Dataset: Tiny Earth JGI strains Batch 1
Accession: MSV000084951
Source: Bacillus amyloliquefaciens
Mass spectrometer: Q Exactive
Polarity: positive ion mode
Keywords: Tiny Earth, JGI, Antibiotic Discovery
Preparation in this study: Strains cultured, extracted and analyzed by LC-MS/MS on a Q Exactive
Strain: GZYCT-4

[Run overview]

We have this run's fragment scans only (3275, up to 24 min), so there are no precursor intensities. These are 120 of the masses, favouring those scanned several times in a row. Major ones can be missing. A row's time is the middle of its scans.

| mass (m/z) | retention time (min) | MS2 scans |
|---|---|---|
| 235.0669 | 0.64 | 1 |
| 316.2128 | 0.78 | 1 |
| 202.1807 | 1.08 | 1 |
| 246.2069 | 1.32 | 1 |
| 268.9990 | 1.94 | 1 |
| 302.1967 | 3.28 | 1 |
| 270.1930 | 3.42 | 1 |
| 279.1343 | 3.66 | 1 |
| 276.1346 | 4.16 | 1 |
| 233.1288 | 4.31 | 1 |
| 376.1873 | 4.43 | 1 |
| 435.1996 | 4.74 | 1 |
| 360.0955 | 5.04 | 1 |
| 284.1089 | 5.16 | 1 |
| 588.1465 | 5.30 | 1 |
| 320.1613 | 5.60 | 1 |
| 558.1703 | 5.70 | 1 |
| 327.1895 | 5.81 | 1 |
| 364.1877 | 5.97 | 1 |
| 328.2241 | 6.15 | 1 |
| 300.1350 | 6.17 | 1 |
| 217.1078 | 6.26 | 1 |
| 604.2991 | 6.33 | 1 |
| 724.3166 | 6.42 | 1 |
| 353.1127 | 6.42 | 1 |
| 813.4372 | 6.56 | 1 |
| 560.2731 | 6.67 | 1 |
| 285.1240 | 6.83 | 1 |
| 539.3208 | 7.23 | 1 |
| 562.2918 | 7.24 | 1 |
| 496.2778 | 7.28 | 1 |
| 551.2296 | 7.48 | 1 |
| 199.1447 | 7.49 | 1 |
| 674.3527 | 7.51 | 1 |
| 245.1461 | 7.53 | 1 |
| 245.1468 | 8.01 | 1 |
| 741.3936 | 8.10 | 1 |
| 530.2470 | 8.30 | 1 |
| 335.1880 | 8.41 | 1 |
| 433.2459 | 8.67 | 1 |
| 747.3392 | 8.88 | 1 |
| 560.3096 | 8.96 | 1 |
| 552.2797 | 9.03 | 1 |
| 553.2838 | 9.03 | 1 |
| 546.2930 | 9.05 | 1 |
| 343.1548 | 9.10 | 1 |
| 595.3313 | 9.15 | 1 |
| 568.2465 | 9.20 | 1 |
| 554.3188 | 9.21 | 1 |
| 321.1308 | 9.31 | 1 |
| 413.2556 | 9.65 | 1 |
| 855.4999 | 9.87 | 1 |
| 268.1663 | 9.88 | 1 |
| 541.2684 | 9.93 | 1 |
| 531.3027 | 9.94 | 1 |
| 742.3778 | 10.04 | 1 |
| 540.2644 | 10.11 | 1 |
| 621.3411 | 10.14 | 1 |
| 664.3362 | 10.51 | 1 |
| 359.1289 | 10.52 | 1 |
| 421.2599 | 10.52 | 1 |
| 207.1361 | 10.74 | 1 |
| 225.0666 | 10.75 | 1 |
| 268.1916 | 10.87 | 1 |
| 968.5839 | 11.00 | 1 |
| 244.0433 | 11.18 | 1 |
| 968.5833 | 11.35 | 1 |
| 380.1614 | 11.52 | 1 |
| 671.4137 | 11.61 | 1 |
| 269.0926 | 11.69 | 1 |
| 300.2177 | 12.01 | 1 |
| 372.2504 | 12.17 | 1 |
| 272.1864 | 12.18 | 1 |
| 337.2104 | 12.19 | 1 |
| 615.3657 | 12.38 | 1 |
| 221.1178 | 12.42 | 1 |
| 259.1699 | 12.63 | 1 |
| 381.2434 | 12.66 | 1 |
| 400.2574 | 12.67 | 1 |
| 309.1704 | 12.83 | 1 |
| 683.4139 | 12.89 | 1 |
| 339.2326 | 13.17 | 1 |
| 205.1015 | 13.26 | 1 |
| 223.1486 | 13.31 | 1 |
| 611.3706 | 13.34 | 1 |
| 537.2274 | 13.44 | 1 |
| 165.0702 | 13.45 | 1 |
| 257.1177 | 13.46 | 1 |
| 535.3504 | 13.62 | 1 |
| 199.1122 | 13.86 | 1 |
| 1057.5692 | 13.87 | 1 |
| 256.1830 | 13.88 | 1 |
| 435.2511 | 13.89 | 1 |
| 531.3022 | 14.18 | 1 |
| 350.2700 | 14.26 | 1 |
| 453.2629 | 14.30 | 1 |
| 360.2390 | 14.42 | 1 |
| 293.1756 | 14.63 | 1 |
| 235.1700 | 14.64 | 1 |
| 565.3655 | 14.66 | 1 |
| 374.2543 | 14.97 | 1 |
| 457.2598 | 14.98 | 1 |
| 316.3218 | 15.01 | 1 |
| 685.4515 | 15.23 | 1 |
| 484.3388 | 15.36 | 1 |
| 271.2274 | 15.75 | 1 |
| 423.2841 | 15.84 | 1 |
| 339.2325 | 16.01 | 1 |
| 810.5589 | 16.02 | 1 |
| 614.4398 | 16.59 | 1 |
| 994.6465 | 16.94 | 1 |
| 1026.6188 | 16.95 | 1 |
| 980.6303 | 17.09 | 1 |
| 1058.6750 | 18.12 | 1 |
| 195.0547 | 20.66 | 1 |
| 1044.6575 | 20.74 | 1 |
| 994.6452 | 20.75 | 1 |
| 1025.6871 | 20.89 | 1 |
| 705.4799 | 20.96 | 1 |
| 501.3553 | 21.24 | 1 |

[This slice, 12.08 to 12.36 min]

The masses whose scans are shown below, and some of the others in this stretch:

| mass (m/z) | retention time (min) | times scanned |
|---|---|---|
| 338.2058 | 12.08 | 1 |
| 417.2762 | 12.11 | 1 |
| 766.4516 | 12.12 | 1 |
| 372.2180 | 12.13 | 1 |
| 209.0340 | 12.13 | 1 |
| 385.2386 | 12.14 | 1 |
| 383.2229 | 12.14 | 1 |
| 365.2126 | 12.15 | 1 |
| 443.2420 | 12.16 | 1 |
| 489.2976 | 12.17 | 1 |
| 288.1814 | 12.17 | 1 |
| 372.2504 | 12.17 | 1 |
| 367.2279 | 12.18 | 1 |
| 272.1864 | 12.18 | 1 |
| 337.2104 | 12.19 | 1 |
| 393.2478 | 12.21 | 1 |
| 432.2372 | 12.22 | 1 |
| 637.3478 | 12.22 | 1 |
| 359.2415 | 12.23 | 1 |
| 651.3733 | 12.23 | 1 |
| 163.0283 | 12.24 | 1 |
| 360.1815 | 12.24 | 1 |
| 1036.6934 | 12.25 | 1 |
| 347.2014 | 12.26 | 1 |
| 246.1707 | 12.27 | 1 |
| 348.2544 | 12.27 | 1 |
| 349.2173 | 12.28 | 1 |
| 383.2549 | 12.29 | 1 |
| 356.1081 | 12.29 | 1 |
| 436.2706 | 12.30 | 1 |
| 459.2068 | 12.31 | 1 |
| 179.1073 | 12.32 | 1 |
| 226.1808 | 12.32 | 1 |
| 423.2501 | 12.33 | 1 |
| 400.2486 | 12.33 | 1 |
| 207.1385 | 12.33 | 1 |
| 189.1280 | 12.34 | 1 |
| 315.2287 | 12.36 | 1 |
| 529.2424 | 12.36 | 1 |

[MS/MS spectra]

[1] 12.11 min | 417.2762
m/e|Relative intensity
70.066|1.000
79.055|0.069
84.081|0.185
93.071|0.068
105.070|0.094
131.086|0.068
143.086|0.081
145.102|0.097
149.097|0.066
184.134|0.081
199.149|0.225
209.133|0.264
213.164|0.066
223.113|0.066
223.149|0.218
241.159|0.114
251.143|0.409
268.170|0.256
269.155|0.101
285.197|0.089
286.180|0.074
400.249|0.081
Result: Ion formula probably C24H37N2O4+. Another ion of the same compound would help confirm this. Estimated probability 0.62.
Fragment ions:
m/z 400.249 C24H34NO4+
m/z 286.180 C18H24NO2+
m/z 285.197 C18H25N2O+
m/z 269.155 C18H21O2+
m/z 268.170 C18H22NO+
m/z 241.159 C17H21O+
m/z 223.149 C17H19+
m/z 223.113 C16H15O+
m/z 213.164 C16H21+
m/z 209.133 C16H17+
m/z 199.149 C15H19+
m/z 184.134 C10H18NO2+
m/z 149.097 C10H13O+
m/z 145.102 C11H13+
m/z 143.086 C11H11+
m/z 131.086 C10H11+
m/z 105.070 C8H9+
m/z 93.071 C7H9+
m/z 84.081 C5H10N+
m/z 79.055 C6H7+
m/z 70.066 C4H8N+

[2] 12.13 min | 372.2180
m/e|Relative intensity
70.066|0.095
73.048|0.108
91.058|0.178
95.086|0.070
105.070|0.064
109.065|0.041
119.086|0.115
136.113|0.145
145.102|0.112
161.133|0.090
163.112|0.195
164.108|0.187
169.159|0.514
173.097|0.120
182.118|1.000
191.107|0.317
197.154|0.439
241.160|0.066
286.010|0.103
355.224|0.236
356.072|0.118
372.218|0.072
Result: The ion is C22H30NO4+. Estimated probability 0.95.
Fragment ions:
m/z 372.218 C22H30NO4+ precursor
m/z 241.160 C17H21O+
m/z 197.154 C12H21O2+
m/z 191.107 C12H15O2+
m/z 182.118 C10H16NO2+
m/z 173.097 C12H13O+
m/z 169.159 C11H21O+
m/z 164.108 C10H14NO+
m/z 163.112 C11H15O+
m/z 161.133 C12H17+
m/z 145.102 C11H13+
m/z 136.113 C9H14N+
m/z 119.086 C9H11+
m/z 109.065 C7H9O+
m/z 105.070 C8H9+
m/z 95.086 C7H11+
m/z 70.066 C4H8N+

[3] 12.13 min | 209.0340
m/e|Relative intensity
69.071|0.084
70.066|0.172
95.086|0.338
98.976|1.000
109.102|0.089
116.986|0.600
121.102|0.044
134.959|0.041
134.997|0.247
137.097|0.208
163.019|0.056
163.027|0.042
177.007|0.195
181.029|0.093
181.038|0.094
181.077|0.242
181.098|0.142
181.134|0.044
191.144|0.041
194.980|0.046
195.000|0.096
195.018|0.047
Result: Reads as calcium adduct ion (CaC6H12NO3Na+). Estimated probability 0.71.

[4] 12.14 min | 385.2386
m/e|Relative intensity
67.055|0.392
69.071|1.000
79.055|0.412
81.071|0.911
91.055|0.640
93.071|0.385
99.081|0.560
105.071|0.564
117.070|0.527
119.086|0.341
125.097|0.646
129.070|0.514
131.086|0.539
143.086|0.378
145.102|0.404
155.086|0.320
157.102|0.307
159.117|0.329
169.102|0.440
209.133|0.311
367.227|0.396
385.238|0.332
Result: The ion is C24H33O4+. Estimated probability 1.00.
Fragment ions:
m/z 385.238 C24H33O4+ precursor
m/z 367.227 C24H31O3+
m/z 209.133 C16H17+
m/z 169.102 C13H13+
m/z 159.117 C12H15+
m/z 157.102 C12H13+
m/z 155.086 C12H11+
m/z 145.102 C11H13+
m/z 143.086 C11H11+
m/z 131.086 C10H11+
m/z 129.070 C10H9+
m/z 125.097 C8H13O+
m/z 119.086 C9H11+
m/z 117.070 C9H9+
m/z 105.071 C8H9+
m/z 99.081 C6H11O+
m/z 93.071 C7H9+
m/z 91.055 C7H7+
m/z 81.071 C6H9+
m/z 79.055 C6H7+
m/z 69.071 C5H9+
m/z 67.055 C5H7+

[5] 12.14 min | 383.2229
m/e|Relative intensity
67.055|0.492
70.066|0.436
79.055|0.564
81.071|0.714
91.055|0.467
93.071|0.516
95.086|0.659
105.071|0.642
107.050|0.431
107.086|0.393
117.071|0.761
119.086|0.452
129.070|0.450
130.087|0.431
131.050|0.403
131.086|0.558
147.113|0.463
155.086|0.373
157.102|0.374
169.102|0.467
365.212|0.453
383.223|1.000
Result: Precursor loses H2O to 365.212. By mass alone: 169.102 C13H13+, 157.102 C12H13+, 155.086 C12H11+, 147.113 C6H15N2O2+, 131.086 C10H11+, 130.087 C6H12NO2+, 129.070 C10H9+, 119.086 C9H11+, 117.071 C9H9+, 107.086 C8H11+, 107.050 C7H7O+, 105.071 C8H9+, 95.086 C7H11+, 93.071 C7H9+, 91.055 C7H7+, 81.071 C6H9+. Possible markers: 91.055 (benzyl or tropylium). No formula scored well. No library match.

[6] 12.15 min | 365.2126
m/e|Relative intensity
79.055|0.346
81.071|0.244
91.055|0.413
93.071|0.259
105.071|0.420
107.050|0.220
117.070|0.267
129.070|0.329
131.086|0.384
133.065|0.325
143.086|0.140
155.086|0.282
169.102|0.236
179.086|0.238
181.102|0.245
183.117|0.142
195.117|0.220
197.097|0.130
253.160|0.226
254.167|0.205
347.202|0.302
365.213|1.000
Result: The ion is C24H29O3+. Estimated probability 1.00.
Fragment ions:
m/z 365.213 C24H29O3+ precursor
m/z 347.202 C24H27O2+
m/z 254.167 C18H22O+•
m/z 253.160 C18H21O+
m/z 197.097 C14H13O+
m/z 195.117 C15H15+
m/z 183.117 C14H15+
m/z 181.102 C14H13+
m/z 179.086 C14H11+
m/z 169.102 C13H13+
m/z 155.086 C12H11+
m/z 143.086 C11H11+
m/z 133.065 C9H9O+
m/z 131.086 C10H11+
m/z 129.070 C10H9+
m/z 117.070 C9H9+
m/z 107.050 C7H7O+
m/z 105.071 C8H9+
m/z 93.071 C7H9+
m/z 91.055 C7H7+
m/z 81.071 C6H9+
m/z 79.055 C6H7+

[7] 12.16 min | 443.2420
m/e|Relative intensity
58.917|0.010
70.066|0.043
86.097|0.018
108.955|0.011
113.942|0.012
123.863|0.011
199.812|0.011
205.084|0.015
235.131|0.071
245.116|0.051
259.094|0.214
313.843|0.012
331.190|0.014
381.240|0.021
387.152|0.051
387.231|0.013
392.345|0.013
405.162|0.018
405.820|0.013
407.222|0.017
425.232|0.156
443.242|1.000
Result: Precursor loses H2O to 425.232. By mass alone: 86.097 C5H12N+. No formula scored well. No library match.

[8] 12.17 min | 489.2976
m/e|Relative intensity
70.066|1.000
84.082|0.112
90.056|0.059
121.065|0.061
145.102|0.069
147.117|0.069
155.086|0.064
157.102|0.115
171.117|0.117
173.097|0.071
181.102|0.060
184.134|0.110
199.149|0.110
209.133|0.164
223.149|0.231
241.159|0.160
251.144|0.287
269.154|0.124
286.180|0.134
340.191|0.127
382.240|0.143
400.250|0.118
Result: By mass alone: 171.117 C13H15+, 157.102 C12H13+, 155.086 C12H11+, 147.117 C11H15+, 145.102 C11H13+, 121.065 C8H9O+. No formula scored well. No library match.

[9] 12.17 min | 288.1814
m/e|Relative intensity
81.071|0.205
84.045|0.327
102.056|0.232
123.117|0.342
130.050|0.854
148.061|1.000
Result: Likely formula C14H25NO5 ([M+H]+, ion C14H26NO5+). Estimated probability 1.00. Likely class: Carboxylic acids and derivatives.
Fragment ions:
m/z 148.061 C5H10NO4+
m/z 130.050 C5H8NO3+
m/z 123.117 C9H15+
m/z 102.056 C4H8NO2+
m/z 84.045 C4H6NO+
m/z 81.071 C6H9+
Possible structures for C14H25NO5 [M+H]+ (probability):
CC(C)CCCCCC(=O)NC(CCC(=O)O)C(=O)O (in silico) (0.12)
Glu-C9:0, CCCCCCCCC(=O)NC(CCC(=O)O)C(=O)O (in silico) (0.03)
something else (0.85)

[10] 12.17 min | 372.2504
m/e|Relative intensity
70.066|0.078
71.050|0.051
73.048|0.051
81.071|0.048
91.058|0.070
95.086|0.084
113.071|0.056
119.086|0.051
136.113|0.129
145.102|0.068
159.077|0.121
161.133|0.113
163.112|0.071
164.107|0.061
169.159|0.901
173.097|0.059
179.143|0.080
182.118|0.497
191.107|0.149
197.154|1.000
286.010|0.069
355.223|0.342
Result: Likely formula C18H33N3O5 ([M+H]+, ion C18H34N3O5+). Estimated probability 0.78.
Fragment ions:
m/z 355.223 C18H31N2O5+
m/z 197.154 C12H21O2+
m/z 191.107 C12H15O2+
m/z 182.118 C10H16NO2+
m/z 179.143 C12H19O+
m/z 173.097 C12H13O+
m/z 169.159 C11H21O+
m/z 164.107 C10H14NO+
m/z 163.112 C11H15O+
m/z 161.133 C12H17+
m/z 159.077 C6H11N2O3+
m/z 145.102 C11H13+
m/z 136.113 C9H14N+
m/z 119.086 C9H11+
m/z 113.071 C5H9N2O+
m/z 95.086 C7H11+
m/z 81.071 C6H9+
m/z 71.050 C4H7O+
m/z 70.066 C4H8N+

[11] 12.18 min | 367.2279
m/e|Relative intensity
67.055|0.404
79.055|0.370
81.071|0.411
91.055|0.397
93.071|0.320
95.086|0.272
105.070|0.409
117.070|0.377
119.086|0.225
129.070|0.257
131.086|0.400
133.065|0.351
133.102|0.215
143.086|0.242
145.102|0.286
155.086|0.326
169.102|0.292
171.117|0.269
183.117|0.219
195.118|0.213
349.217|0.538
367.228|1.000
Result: The ion is C24H31O3+. Estimated probability 1.00.
Fragment ions:
m/z 367.228 C24H31O3+ precursor
m/z 349.217 C24H29O2+
m/z 195.118 C15H15+
m/z 183.117 C14H15+
m/z 171.117 C13H15+
m/z 169.102 C13H13+
m/z 155.086 C12H11+
m/z 145.102 C11H13+
m/z 143.086 C11H11+
m/z 133.102 C10H13+
m/z 133.065 C9H9O+
m/z 131.086 C10H11+
m/z 129.070 C10H9+
m/z 119.086 C9H11+
m/z 117.070 C9H9+
m/z 105.070 C8H9+
m/z 95.086 C7H11+
m/z 93.071 C7H9+
m/z 91.055 C7H7+
m/z 81.071 C6H9+
m/z 79.055 C6H7+
m/z 67.055 C5H7+

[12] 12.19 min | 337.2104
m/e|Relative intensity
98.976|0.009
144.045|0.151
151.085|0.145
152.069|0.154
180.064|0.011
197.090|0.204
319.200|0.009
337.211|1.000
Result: Likely formula C16H30N2O4 ([M+Na]+, ion C16H30N2NaO4+). Estimated probability 0.93. Likely class: Carboxylic acids and derivatives.
Fragment ions:
m/z 337.211 C16H30N2NaO4+ precursor
m/z 319.200 C16H28N2NaO3+
m/z 197.090 C7H14N2NaO3+
m/z 180.064 C7H11NNaO3+
m/z 152.069 C6H11NNaO2+
m/z 151.085 C6H12N2NaO+
m/z 144.045 C9H6NO+
Possible structures for C16H30N2O4 [M+Na]+ (probability):
CCCCCCCCC(=O)NC(CCCNC(C)=O)C(=O)O (in silico) (0.12)
something else (0.88)

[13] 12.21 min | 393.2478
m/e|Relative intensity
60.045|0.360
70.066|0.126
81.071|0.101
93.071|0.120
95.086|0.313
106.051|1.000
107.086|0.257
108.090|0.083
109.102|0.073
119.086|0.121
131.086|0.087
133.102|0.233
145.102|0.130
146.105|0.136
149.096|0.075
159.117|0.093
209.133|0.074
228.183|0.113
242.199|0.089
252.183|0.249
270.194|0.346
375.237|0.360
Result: Precursor loses H2O to 375.237. By mass alone: 159.117 C12H15+, 149.096 C10H13O+, 145.102 C11H13+, 133.102 C10H13+, 131.086 C10H11+, 119.086 C9H11+, 109.102 C8H13+, 107.086 C8H11+, 106.051 C3H8NO3+, 95.086 C7H11+, 93.071 C7H9+, 81.071 C6H9+. No formula scored well. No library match.

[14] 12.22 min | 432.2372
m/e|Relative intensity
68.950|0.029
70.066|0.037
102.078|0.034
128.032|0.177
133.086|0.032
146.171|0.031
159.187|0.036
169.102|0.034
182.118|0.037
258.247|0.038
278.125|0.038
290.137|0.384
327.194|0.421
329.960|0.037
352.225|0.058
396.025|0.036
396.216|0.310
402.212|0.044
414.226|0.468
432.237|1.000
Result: Likely formula C22H35NO6 ([M+Na]+, ion C22H35NNaO6+). Estimated probability 0.94.
Fragment ions:
m/z 432.237 C22H35NNaO6+ precursor
m/z 414.226 C22H33NNaO5+
m/z 352.225 C21H31NNaO2+
m/z 327.194 C19H28NaO3+
m/z 290.137 C14H21NNaO4+
m/z 182.118 C10H16NO2+
m/z 169.102 C13H13+
m/z 128.032 C3H7NNaO3+
m/z 70.066 C4H8N+

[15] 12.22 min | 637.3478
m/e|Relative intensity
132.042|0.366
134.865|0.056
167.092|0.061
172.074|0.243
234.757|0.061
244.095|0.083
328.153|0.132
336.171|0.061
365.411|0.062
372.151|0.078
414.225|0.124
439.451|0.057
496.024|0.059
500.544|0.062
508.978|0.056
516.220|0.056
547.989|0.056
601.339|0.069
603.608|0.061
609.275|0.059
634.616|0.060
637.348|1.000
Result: Ion formula probably C30H47N6O9+. What was isolated is the M+2 isotope of that ion. Estimated probability 0.51.

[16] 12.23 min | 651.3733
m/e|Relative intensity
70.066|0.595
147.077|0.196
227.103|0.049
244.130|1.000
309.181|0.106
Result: Likely formula C31H50N6O9 ([M+H]+, ion C31H51N6O9+). Estimated probability 0.72.
Fragment ions:
m/z 309.181 C16H25N2O4+
m/z 244.130 C10H18N3O4+
m/z 227.103 C10H15N2O4+
m/z 147.077 C5H11N2O3+
m/z 70.066 C4H8N+

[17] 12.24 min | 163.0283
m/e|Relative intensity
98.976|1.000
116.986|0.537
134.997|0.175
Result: Reads as inorganic or metal-containing ion. Estimated probability 0.80.

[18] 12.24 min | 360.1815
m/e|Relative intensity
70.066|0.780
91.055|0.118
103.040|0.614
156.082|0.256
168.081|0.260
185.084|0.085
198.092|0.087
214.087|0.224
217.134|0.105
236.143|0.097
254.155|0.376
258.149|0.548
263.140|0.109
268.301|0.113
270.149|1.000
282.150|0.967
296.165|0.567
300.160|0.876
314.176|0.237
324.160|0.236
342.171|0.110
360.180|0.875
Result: Likely formula C20H25NO5 ([M+H]+, ion C20H26NO5+). Estimated probability 0.95.
Fragment ions:
m/z 360.180 C20H26NO5+ precursor
m/z 342.171 C20H24NO4+
m/z 324.160 C20H22NO3+
m/z 314.176 C19H24NO3+
m/z 300.160 C18H22NO3+
m/z 296.165 C19H22NO2+
m/z 282.150 C18H20NO2+
m/z 270.149 C17H20NO2+
m/z 258.149 C16H20NO2+
m/z 254.155 C17H20NO+
m/z 236.143 C17H18N+
m/z 214.087 C13H12NO2+
m/z 198.092 C13H12NO+
m/z 168.081 C12H10N+
m/z 156.082 C11H10N+
m/z 103.040 C4H7O3+
m/z 91.055 C7H7+
m/z 70.066 C4H8N+

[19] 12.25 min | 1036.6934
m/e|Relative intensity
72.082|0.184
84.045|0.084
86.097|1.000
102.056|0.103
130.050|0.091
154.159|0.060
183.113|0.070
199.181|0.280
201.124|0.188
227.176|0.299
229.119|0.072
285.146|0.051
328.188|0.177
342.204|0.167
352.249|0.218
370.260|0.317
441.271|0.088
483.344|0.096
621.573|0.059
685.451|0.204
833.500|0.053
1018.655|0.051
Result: Likely formula C53H93N7O13 ([M+H]+, ion C53H94N7O13+). Estimated probability 0.96. Likely class: Peptidomimetics.
Fragment ions:
m/z 483.344 C26H47N2O6+
m/z 370.260 C20H36NO5+
m/z 352.249 C20H34NO4+
m/z 342.204 C16H28N3O5+
m/z 328.188 C15H26N3O5+
m/z 285.146 C13H21N2O5+
m/z 229.119 C10H17N2O4+
m/z 227.176 C12H23N2O2+
m/z 201.124 C9H17N2O3+
m/z 199.181 C11H23N2O+
m/z 183.113 C9H15N2O2+
m/z 154.159 C10H20N+
m/z 130.050 C5H8NO3+
m/z 102.056 C4H8NO2+
m/z 86.097 C5H12N+
m/z 84.045 C4H6NO+
m/z 72.082 C4H10N+

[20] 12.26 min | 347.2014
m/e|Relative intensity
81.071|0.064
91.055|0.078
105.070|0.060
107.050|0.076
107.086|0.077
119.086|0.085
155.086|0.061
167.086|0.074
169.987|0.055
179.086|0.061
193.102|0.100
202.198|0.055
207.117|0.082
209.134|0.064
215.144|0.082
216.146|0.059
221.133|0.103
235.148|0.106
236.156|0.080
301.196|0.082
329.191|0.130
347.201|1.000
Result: The ion is C24H27O2+. Estimated probability 0.97.
Fragment ions:
m/z 347.201 C24H27O2+ precursor
m/z 329.191 C24H25O+
m/z 301.196 C23H25+
m/z 236.156 C18H20+•
m/z 235.148 C18H19+
m/z 221.133 C17H17+
m/z 215.144 C15H19O+
m/z 209.134 C16H17+
m/z 207.117 C16H15+
m/z 193.102 C15H13+
m/z 179.086 C14H11+
m/z 167.086 C13H11+
m/z 155.086 C12H11+
m/z 119.086 C9H11+
m/z 107.086 C8H11+
m/z 107.050 C7H7O+
m/z 105.070 C8H9+
m/z 91.055 C7H7+
m/z 81.071 C6H9+

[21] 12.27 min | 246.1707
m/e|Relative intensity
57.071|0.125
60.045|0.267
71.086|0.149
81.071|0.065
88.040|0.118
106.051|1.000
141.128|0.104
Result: The ion is C12H24NO4+. Estimated probability 1.00. Likely class: Carboxylic acids and derivatives.
Fragment ions:
m/z 141.128 C9H17O+
m/z 106.051 C3H8NO3+
m/z 88.040 C3H6NO2+
m/z 81.071 C6H9+
m/z 71.086 C5H11+
m/z 60.045 C2H6NO+
m/z 57.071 C4H9+

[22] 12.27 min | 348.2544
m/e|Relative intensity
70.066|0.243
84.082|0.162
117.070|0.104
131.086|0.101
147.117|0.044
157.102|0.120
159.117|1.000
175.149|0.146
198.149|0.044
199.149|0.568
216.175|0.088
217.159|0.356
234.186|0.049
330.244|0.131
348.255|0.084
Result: The ion is C21H34NO3+. Estimated probability 1.00.
Fragment ions:
m/z 348.255 C21H34NO3+ precursor
m/z 330.244 C21H32NO2+
m/z 234.186 C15H24NO+
m/z 217.159 C15H21O+
m/z 216.175 C15H22N+
m/z 199.149 C15H19+
m/z 198.149 C11H20NO2+
m/z 175.149 C13H19+
m/z 159.117 C12H15+
m/z 157.102 C12H13+
m/z 147.117 C11H15+
m/z 131.086 C10H11+
m/z 117.070 C9H9+
m/z 84.082 C5H10N+
m/z 70.066 C4H8N+

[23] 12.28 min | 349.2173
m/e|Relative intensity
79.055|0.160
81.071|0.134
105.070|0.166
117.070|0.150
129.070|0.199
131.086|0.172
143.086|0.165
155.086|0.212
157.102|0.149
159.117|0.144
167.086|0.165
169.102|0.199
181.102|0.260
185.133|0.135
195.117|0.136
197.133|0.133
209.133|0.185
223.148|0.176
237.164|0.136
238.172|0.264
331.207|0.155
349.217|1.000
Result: Formula only (level 4): ion C24H29O2+; adduct uncertain.
Fragment ions:
m/z 349.217 C24H29O2+ precursor
m/z 331.207 C24H27O+
m/z 238.172 C18H22+•
m/z 237.164 C18H21+
m/z 223.148 C17H19+
m/z 209.133 C16H17+
m/z 197.133 C15H17+
m/z 195.117 C15H15+
m/z 185.133 C14H17+
m/z 181.102 C14H13+
m/z 169.102 C13H13+
m/z 167.086 C13H11+
m/z 159.117 C12H15+
m/z 157.102 C12H13+
m/z 155.086 C12H11+
m/z 143.086 C11H11+
m/z 131.086 C10H11+
m/z 129.070 C10H9+
m/z 117.070 C9H9+
m/z 105.070 C8H9+
m/z 81.071 C6H9+
m/z 79.055 C6H7+

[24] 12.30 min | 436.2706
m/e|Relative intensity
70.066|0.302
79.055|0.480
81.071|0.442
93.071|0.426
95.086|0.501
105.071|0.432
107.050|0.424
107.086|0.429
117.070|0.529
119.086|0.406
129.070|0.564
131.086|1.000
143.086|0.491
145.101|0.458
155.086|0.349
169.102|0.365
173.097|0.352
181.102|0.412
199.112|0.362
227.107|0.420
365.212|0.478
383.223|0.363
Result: The ion is C24H38NO6+. Estimated probability 1.00.
Fragment ions:
m/z 383.223 C24H31O4+
m/z 365.212 C24H29O3+
m/z 227.107 C15H15O2+
m/z 199.112 C14H15O+
m/z 181.102 C14H13+
m/z 173.097 C12H13O+
m/z 169.102 C13H13+
m/z 155.086 C12H11+
m/z 145.101 C11H13+
m/z 143.086 C11H11+
m/z 131.086 C10H11+
m/z 129.070 C10H9+
m/z 119.086 C9H11+
m/z 117.070 C9H9+
m/z 107.086 C8H11+
m/z 107.050 C7H7O+
m/z 105.071 C8H9+
m/z 95.086 C7H11+
m/z 93.071 C7H9+
m/z 81.071 C6H9+
m/z 79.055 C6H7+

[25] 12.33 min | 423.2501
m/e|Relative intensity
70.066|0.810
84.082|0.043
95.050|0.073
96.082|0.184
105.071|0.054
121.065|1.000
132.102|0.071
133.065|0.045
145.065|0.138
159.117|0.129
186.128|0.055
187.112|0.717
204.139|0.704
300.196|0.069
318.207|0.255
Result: By mass alone: 159.117 C12H15+, 132.102 C6H14NO2+, 121.065 C8H9O+, 105.071 C8H9+, 96.082 C6H10N+, 95.050 C6H7O+. No formula scored well. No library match.

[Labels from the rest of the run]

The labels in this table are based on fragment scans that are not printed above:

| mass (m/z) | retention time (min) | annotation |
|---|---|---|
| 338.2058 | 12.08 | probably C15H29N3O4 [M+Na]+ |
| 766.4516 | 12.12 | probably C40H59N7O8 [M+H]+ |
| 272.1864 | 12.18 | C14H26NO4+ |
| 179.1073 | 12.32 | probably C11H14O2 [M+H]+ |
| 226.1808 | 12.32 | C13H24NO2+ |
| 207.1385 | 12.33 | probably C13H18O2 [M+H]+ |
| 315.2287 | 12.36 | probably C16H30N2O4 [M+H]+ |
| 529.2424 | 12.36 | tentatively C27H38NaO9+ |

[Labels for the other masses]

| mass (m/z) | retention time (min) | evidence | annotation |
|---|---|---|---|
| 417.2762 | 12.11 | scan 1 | tentatively C24H37N2O4+ |
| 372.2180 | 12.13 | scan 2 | C22H30NO4+ |
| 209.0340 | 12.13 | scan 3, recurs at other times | probably a calcium adduct ion (perhaps background, or a peak's tail) |
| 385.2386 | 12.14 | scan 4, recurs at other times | C24H33O4+ (perhaps background, or a peak's tail) |
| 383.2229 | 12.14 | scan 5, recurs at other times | not assigned (perhaps background, or a peak's tail) |
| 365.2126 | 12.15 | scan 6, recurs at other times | C24H29O3+ (perhaps background, or a peak's tail) |
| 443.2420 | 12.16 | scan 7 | not assigned |
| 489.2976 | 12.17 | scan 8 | not assigned |
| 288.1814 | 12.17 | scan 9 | probably C14H25NO5 [M+H]+ |
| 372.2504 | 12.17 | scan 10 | probably C18H33N3O5 [M+H]+ |
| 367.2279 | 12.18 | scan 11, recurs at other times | C24H31O3+ (perhaps background, or a peak's tail) |
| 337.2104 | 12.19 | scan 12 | probably C16H30N2O4 [M+Na]+ |
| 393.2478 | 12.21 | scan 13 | not assigned |
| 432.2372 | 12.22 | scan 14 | probably C22H35NO6 [M+Na]+ |
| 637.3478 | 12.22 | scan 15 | perhaps an isotope peak of C30H47N6O9+ |
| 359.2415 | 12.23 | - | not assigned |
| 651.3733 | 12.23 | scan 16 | probably C31H50N6O9 [M+H]+ |
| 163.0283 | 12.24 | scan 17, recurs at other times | probably an inorganic or metal-containing ion (perhaps background, or a peak's tail) |
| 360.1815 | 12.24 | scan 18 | probably C20H25NO5 [M+H]+ |
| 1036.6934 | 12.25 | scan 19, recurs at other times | probably C53H93N7O13 [M+H]+ (perhaps background, or a peak's tail) |
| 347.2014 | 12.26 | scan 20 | C24H27O2+ |
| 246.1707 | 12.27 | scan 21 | C12H24NO4+ |
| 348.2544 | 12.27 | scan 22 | C21H34NO3+ |
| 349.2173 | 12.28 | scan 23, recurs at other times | C24H29O2+ (perhaps background, or a peak's tail) |
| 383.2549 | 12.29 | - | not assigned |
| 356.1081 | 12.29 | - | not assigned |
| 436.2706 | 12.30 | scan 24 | C24H38NO6+ |
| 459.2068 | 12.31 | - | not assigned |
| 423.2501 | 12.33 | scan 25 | not assigned |
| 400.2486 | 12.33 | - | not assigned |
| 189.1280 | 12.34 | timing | probably [M+H-H2O]+ of the molecule that gives 207.1385 (C13H18O2) |

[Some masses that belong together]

- At 12.33 min, 2 masses probably come from one molecule, C13H18O2: 207.1385 [M+H]+ and 189.1280 [M+H-H2O]+.